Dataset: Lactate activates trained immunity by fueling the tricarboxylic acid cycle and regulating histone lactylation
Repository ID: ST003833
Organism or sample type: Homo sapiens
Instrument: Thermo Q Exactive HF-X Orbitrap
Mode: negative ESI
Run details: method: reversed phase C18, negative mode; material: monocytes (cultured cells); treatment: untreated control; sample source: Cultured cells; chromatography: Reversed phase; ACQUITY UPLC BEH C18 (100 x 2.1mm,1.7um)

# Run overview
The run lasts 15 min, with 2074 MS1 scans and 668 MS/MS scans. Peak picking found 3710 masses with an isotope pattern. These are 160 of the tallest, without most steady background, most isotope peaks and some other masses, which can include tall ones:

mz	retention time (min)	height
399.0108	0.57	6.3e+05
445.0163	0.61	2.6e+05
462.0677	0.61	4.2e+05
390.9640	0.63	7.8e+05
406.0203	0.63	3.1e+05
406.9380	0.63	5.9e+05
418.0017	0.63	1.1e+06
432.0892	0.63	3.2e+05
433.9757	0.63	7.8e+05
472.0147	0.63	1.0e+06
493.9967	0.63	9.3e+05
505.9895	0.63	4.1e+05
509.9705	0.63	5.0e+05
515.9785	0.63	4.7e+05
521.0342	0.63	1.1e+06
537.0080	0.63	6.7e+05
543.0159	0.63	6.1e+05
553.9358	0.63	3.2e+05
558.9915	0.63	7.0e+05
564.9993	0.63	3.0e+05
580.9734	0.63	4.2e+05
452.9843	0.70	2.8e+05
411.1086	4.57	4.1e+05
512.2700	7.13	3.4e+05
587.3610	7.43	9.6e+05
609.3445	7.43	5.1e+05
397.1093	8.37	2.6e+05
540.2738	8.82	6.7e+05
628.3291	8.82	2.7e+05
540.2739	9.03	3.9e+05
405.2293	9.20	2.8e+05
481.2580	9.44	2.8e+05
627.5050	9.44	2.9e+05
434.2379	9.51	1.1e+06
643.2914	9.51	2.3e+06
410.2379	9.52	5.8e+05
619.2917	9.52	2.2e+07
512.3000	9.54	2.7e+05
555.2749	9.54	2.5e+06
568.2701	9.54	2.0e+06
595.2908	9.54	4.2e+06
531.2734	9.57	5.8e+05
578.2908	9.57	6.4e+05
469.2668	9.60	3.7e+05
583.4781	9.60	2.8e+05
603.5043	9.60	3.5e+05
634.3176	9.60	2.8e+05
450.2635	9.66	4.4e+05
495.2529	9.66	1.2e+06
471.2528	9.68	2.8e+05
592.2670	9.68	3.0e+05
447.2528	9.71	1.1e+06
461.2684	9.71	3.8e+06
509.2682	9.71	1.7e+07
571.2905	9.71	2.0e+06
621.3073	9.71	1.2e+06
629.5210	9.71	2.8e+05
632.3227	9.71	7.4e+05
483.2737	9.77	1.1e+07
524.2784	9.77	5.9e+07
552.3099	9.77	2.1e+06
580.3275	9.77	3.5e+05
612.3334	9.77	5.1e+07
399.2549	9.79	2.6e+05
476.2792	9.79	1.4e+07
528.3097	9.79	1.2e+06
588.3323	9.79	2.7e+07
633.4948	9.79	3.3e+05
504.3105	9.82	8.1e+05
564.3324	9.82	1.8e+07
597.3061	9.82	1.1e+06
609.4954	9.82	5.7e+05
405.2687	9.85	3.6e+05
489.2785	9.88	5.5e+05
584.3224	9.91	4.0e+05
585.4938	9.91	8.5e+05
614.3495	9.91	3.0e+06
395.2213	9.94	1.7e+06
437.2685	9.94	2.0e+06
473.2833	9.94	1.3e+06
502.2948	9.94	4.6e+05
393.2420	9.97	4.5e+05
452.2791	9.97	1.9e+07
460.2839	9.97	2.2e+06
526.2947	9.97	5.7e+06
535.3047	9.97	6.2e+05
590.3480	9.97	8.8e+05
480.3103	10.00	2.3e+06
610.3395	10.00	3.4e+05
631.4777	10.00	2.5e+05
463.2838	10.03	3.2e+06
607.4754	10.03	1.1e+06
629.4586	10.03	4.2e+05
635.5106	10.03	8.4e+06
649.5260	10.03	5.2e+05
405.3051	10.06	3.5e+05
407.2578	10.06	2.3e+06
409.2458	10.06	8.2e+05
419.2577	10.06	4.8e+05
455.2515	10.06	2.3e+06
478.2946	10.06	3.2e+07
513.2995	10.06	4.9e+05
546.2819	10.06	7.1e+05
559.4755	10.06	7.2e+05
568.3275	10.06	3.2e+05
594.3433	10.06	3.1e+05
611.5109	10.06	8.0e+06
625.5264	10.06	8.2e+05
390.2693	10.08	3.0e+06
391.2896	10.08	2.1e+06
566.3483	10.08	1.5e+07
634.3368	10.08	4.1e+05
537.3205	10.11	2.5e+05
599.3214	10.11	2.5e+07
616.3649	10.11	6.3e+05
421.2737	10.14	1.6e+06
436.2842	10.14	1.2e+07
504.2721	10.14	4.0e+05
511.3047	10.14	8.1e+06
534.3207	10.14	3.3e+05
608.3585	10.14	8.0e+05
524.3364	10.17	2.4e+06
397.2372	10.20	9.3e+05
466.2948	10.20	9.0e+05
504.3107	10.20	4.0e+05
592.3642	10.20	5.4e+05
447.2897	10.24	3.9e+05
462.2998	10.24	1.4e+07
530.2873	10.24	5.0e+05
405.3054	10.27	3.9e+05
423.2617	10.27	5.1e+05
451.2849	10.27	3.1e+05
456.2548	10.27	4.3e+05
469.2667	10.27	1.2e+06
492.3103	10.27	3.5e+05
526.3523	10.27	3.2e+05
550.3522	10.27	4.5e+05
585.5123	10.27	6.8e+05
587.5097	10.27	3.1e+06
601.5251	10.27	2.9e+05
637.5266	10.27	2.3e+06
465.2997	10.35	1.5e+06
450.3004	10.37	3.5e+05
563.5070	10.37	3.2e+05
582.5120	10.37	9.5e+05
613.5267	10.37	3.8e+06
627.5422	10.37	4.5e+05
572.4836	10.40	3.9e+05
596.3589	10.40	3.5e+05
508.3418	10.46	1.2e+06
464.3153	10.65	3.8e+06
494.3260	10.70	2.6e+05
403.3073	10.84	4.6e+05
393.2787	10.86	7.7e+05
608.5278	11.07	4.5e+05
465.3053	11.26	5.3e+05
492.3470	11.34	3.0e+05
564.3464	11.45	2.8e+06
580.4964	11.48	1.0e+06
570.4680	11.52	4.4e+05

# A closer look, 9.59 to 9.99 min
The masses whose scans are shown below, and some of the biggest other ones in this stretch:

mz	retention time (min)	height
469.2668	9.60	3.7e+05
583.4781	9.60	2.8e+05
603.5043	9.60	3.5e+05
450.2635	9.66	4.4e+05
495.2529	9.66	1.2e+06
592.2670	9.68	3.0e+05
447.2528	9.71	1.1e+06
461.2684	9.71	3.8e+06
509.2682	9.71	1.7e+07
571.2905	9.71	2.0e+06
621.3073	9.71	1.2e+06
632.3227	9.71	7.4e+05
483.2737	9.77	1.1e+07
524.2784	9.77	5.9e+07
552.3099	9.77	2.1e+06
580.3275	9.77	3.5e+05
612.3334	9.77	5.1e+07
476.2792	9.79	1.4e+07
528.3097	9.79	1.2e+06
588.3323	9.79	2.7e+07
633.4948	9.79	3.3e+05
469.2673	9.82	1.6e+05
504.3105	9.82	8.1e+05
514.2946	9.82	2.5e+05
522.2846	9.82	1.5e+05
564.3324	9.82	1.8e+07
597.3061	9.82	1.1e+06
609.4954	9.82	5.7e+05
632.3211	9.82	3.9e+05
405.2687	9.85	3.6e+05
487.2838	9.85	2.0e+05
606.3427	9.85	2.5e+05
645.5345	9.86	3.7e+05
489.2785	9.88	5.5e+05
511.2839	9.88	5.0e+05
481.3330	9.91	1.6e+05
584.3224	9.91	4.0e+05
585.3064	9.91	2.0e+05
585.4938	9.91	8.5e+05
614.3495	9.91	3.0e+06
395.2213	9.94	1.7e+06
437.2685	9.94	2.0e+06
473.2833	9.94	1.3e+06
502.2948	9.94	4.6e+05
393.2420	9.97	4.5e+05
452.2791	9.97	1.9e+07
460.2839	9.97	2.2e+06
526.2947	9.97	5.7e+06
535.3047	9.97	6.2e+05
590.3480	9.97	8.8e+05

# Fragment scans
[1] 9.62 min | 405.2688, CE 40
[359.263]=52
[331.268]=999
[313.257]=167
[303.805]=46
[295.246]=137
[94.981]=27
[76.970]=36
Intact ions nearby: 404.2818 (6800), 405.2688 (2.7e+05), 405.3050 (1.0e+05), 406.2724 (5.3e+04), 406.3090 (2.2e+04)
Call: Ranked ion formulas (unconfirmed): C21H41O5S- 0.77. If C21H41O5S-: assigned ions: 359.263 C20H39O3S-, 331.268 C19H39O2S-, 313.257 C19H37OS-, 295.246 C19H35S-. Mass differences fit C2H2O3 to 331.268.

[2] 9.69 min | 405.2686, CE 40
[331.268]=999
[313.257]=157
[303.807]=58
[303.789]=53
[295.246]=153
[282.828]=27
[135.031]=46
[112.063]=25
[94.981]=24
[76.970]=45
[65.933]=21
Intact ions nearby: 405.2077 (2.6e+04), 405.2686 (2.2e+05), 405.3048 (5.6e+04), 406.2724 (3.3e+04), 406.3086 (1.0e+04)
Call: Ranked ion formulas (unconfirmed): C21H41O5S- 0.53. If C21H41O5S-: peaks explained: 331.268 C19H39O2S-, 313.257 C19H37OS-, 295.246 C19H35S-, 76.970 CHO2S-. Mass differences fit C2H2O3 to 331.268.

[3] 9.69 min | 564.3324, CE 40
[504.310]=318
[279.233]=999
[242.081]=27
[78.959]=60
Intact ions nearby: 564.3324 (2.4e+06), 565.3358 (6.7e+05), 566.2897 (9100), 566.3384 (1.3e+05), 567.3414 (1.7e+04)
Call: [M+HCOO]- of LPC 18:2, C26H50NO7P (rule-based lipid annotation).
Peaks: 78.959 O3P- | 279.233 C18H31O2- | 504.310 C25H47NO7P-

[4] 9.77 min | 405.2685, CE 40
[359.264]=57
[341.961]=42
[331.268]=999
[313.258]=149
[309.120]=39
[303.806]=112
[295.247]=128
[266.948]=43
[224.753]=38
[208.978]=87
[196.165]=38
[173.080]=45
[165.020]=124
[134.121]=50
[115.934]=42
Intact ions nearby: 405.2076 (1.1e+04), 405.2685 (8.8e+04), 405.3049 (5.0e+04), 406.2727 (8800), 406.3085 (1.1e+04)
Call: Ranked ion formulas (unconfirmed): C21H41O5S- 0.34. Mass differences fit C2H2O3 to 331.268.

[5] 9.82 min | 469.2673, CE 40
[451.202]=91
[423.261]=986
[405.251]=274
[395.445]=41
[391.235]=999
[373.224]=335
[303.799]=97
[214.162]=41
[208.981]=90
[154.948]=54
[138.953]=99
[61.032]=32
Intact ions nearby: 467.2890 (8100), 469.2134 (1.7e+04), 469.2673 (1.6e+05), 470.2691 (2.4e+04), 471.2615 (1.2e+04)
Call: Ranked ion formulas (unconfirmed): C21H41O11- 0.82. If C21H41O11-: fragment formulas: 423.261 C20H39O9-, 405.251 C20H37O8-, 391.235 C19H35O8-, 373.224 C19H33O7-. Mass differences fit CH2O2 to 423.261, CH2O2 + H2O to 405.251.

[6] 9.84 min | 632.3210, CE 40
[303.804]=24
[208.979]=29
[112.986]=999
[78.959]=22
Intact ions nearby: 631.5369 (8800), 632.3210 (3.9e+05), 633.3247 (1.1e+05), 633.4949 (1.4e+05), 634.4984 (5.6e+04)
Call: Appears at about the same time as scan 3, and together they fit one molecule, C26H50NO7P, as [M+HCOO]- there and [M+HCOO+HCOONa]- here. The ion is then C28H52NNaO11P-.
Peaks: 112.986 C2H2NaO4-

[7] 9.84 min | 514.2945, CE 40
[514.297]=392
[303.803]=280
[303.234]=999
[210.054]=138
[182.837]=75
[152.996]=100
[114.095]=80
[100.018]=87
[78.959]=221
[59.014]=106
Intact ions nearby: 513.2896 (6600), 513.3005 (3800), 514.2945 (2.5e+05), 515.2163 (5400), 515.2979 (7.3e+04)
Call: Ranked ion formulas (unconfirmed): C26H45NO7P- 0.88. If right, neutral C26H46NO7P, [M-H]-. If C26H45NO7P-: assigned ions: 303.234 C20H31O2-, 210.054 C6H13NO5P-, 152.996 C3H6O5P-, 78.959 O3P-, 59.014 C2H3O2-.

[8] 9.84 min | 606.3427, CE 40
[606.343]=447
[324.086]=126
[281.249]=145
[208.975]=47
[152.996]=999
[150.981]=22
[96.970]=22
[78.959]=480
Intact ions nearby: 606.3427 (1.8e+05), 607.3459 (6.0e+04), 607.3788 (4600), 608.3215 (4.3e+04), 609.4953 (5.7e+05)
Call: [M-H]- of C29H54NO10P; a weak lead is CCCCCCC=CCCCCCCCC(=O)OCC(O)COP(=O)(O)OCC(NC(=O)CCCCCC)C(=O)O or something close to it. (p = 0.52).
Peaks: 78.959 O3P- | 152.996 C3H6O5P- | 281.249 C18H33O2- | 324.086 C11H19NO8P- | 606.343 precursor

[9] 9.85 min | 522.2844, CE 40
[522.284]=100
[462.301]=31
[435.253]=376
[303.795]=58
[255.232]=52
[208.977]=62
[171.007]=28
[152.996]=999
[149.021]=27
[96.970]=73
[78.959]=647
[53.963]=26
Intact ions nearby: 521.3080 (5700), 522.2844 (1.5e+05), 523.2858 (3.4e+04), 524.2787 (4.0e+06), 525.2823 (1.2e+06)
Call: LPS 18:1, C24H46NO9P, [M-H]- (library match).
Peaks: 78.959 O3P- | 96.970 H2O4P- | 152.996 C3H6O5P- | 171.007 C3H8O6P- | 435.253 C21H40O7P- | 522.284 precursor

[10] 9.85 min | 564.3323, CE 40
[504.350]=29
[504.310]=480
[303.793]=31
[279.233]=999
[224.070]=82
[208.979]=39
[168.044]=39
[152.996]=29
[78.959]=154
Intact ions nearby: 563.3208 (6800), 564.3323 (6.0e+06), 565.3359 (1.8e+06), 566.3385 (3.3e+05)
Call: lysophosphatidylcholine; LPC 18:2; C26H50NO7P; [M+HCOO]-.
Peaks: 78.959 O3P- | 224.070 C7H15NO5P- | 279.233 C18H31O2- | 504.310 C25H47NO7P-

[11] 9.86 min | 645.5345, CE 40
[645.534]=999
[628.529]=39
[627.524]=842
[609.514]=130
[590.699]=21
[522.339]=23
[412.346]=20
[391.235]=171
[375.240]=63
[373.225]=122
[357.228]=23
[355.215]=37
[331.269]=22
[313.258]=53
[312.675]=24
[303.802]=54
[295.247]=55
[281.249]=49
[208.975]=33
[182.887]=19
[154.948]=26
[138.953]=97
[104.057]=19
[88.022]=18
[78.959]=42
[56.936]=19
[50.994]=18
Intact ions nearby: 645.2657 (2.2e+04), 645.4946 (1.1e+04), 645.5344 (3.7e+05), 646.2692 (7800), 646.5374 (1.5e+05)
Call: Likely inorganic or metal-containing ion. (p = 0.80)

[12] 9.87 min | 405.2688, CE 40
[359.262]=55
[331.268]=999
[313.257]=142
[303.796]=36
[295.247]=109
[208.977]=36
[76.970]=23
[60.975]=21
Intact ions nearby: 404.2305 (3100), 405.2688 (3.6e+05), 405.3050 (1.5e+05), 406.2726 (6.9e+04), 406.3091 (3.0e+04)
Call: Ranked ion formulas (unconfirmed): C21H41O5S- 0.76. If C21H41O5S-: assigned ions: 359.262 C20H39O3S-, 331.268 C19H39O2S-, 313.257 C19H37OS-, 295.247 C19H35S-. Mass differences fit C2H2O3 to 331.268.

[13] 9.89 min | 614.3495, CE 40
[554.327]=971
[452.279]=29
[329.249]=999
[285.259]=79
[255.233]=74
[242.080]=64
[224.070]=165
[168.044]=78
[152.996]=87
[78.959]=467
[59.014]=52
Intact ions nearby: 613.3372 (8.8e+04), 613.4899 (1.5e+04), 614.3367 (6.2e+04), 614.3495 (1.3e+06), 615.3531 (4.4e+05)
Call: Level 3: LPC 22:5 | C30H52NO7P | [M+HCOO]-.
Peaks: 59.014 C2H3O2- | 78.959 O3P- | 152.996 C3H6O5P- | 168.044 C4H11NO4P- | 224.070 C7H15NO5P- | 242.080 C7H17NO6P- | 255.233 C16H31O2- | 285.259 C21H33- | 329.249 C22H33O2- | 554.327 C29H49NO7P-

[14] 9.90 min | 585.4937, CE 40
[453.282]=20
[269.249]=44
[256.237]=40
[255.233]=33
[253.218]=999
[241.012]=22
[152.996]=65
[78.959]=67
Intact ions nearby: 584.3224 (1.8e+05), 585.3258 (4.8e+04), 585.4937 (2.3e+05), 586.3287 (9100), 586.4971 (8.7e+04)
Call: Ranked ion formulas (unconfirmed): C35H69O4S- 0.09.

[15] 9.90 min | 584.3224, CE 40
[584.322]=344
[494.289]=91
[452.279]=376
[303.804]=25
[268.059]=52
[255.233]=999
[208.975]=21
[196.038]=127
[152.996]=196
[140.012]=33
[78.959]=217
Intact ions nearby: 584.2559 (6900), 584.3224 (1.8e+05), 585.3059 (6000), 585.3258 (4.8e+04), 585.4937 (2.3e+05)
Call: Best ion formula, uncertain: C26H51NO11P-. (p = 0.73).
Peaks: 78.959 O3P- | 152.996 C3H6O5P- | 196.038 C5H11NO5P- | 255.233 C16H31O2- | 268.059 C8H15NO7P- | 452.279 C21H43NO7P- | 494.289 C23H45NO8P- | 584.322 precursor

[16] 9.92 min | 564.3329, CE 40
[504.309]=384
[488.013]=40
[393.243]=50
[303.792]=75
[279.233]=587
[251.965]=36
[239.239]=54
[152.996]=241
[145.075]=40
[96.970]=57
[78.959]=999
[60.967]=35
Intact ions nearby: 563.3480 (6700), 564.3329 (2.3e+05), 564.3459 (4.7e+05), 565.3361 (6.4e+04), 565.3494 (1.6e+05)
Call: Likely formula C26H50NO7P ([M+HCOO]-, ion C27H51NO9P-). (p = 0.96) Likely class: Glycerophospholipids. The spectrum may be mixed.
Peaks: 78.959 O3P- | 96.970 H2O4P- | 152.996 C3H6O5P- | 239.239 C16H31O- | 279.233 C18H31O2- | 393.243 C19H38O6P- | 504.309 C25H47NO7P-

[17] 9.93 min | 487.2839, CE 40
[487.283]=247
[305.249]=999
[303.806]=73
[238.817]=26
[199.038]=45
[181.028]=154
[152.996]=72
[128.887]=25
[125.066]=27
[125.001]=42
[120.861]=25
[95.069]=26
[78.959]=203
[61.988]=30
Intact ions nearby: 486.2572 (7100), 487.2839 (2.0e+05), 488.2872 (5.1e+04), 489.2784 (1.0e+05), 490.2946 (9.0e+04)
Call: Likely formula C25H45O7P ([M-H]-, ion C25H44O7P-). (p = 0.95).
Peaks: 78.959 O3P- | 125.001 C2H6O4P- | 152.996 C3H6O5P- | 181.028 C5H10O5P- | 199.038 C5H12O6P- | 305.249 C20H33O2- | 487.283 precursor
Structure candidates for C25H45O7P [M-H]-, most likely first: CCCCCC=CCC=CCC=CCCCCCCC(=O)OCC(O)COP(=O)(O)OCC: 50% | other: 50%

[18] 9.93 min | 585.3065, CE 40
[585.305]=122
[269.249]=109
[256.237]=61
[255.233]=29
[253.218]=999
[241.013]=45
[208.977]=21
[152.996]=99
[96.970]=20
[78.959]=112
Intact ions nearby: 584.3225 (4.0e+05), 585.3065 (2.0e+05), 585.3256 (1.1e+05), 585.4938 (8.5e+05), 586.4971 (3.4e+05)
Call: A weak lead: LPI 17:0, C26H51O12P, [M-H]-. (p = 0.54) The spectrum may be mixed.
Peaks: 78.959 O3P- | 152.996 C3H6O5P- | 241.013 C6H10O8P- | 253.218 C16H29O2- | 269.249 C17H33O2- | 585.305 precursor

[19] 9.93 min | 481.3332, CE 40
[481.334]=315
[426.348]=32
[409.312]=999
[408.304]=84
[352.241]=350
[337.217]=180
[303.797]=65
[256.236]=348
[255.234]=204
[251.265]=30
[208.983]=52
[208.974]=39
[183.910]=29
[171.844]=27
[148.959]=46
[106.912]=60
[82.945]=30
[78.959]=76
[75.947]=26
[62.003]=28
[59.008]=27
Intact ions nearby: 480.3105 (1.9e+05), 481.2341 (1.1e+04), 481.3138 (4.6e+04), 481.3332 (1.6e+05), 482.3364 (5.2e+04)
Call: Best ion formula, uncertain: C31H45O4-. (p = 0.75).
Peaks: 255.234 C16H31O2- | 337.217 C23H29O2- | 352.241 C24H32O2-• | 409.312 C28H41O2- | 481.334 precursor
Structure candidates for C31H46O4 [M-H]-, most likely first: Poricoic acid C, C=C(CCC(C(=O)O)C1CCC2(C)C3=CCC(C(=C)C)C(C)(CCC(=O)O)C3=CCC12C)C(C)C: 19% | other: 81%

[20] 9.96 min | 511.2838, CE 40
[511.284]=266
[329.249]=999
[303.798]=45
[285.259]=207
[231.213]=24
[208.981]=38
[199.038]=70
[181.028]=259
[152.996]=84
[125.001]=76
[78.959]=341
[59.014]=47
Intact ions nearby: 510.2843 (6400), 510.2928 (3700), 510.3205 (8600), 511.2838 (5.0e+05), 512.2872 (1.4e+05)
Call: Formula only (level 4): C27H45O7P, [M-H]-.
Peaks: 59.014 C2H3O2- | 78.959 O3P- | 125.001 C2H6O4P- | 152.996 C3H6O5P- | 181.028 C5H10O5P- | 199.038 C5H12O6P- | 285.259 C21H33- | 329.249 C22H33O2- | 511.284 precursor

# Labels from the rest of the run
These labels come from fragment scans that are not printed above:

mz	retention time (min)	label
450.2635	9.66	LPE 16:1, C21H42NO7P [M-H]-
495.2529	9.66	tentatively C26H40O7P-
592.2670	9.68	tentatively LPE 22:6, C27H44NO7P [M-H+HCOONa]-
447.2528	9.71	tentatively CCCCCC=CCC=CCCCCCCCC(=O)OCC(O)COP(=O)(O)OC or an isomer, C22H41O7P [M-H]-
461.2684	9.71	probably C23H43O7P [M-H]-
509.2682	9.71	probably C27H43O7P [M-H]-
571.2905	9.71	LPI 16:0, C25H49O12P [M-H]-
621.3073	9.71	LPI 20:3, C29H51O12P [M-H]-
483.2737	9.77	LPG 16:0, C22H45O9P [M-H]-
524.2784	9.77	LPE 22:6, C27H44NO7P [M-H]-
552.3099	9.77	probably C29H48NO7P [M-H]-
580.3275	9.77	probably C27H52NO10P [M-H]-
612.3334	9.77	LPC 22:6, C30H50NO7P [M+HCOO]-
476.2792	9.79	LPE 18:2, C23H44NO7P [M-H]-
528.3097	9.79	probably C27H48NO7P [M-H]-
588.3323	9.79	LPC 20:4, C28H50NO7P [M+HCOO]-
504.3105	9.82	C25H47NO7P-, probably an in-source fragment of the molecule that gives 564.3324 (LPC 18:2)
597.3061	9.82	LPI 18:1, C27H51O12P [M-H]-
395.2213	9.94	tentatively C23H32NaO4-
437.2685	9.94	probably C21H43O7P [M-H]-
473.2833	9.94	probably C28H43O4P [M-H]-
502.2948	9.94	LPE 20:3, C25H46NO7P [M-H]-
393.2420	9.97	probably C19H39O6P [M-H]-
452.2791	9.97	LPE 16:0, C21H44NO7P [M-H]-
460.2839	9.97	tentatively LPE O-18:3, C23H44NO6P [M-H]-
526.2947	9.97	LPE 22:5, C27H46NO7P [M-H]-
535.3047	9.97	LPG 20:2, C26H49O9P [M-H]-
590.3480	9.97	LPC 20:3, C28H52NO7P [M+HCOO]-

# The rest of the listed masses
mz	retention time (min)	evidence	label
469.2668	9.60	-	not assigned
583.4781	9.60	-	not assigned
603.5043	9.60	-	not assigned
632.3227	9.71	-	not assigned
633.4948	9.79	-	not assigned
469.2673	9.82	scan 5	not assigned
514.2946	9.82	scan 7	not assigned
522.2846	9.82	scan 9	putatively LPS 18:1, C24H46NO9P [M-H]-
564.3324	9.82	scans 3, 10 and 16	LPC 18:2, C26H50NO7P [M+HCOO]-
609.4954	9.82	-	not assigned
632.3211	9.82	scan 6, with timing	probably [M+HCOO+HCOONa]- of the molecule that gives 564.3324 (LPC 18:2)
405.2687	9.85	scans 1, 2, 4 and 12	not assigned
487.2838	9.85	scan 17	probably C25H45O7P [M-H]-
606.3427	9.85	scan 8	tentatively CCCCCCC=CCCCCCCCC(=O)OCC(O)COP(=O)(O)OCC(NC(=O)CCCCCC)C(=O)O or an isomer, C29H54NO10P [M-H]-
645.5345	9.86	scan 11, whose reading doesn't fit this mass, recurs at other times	not assigned (perhaps background, or a peak's tail)
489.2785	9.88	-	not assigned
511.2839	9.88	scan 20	probably C27H45O7P [M-H]-
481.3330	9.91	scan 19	tentatively C31H45O4-
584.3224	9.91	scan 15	tentatively C26H51NO11P-
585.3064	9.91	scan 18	tentatively LPI 17:0, C26H51O12P [M-H]- (the spectrum may be mixed)
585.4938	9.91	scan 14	not assigned
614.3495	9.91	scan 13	LPC 22:5, C30H52NO7P [M+HCOO]-

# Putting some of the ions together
- At 9.82 min, 3 masses probably come from one molecule, LPC 18:2 (C26H50NO7P): 564.3324 [M+HCOO]-, 632.3211 [M+HCOO+HCOONa]- and 504.3105 fragment.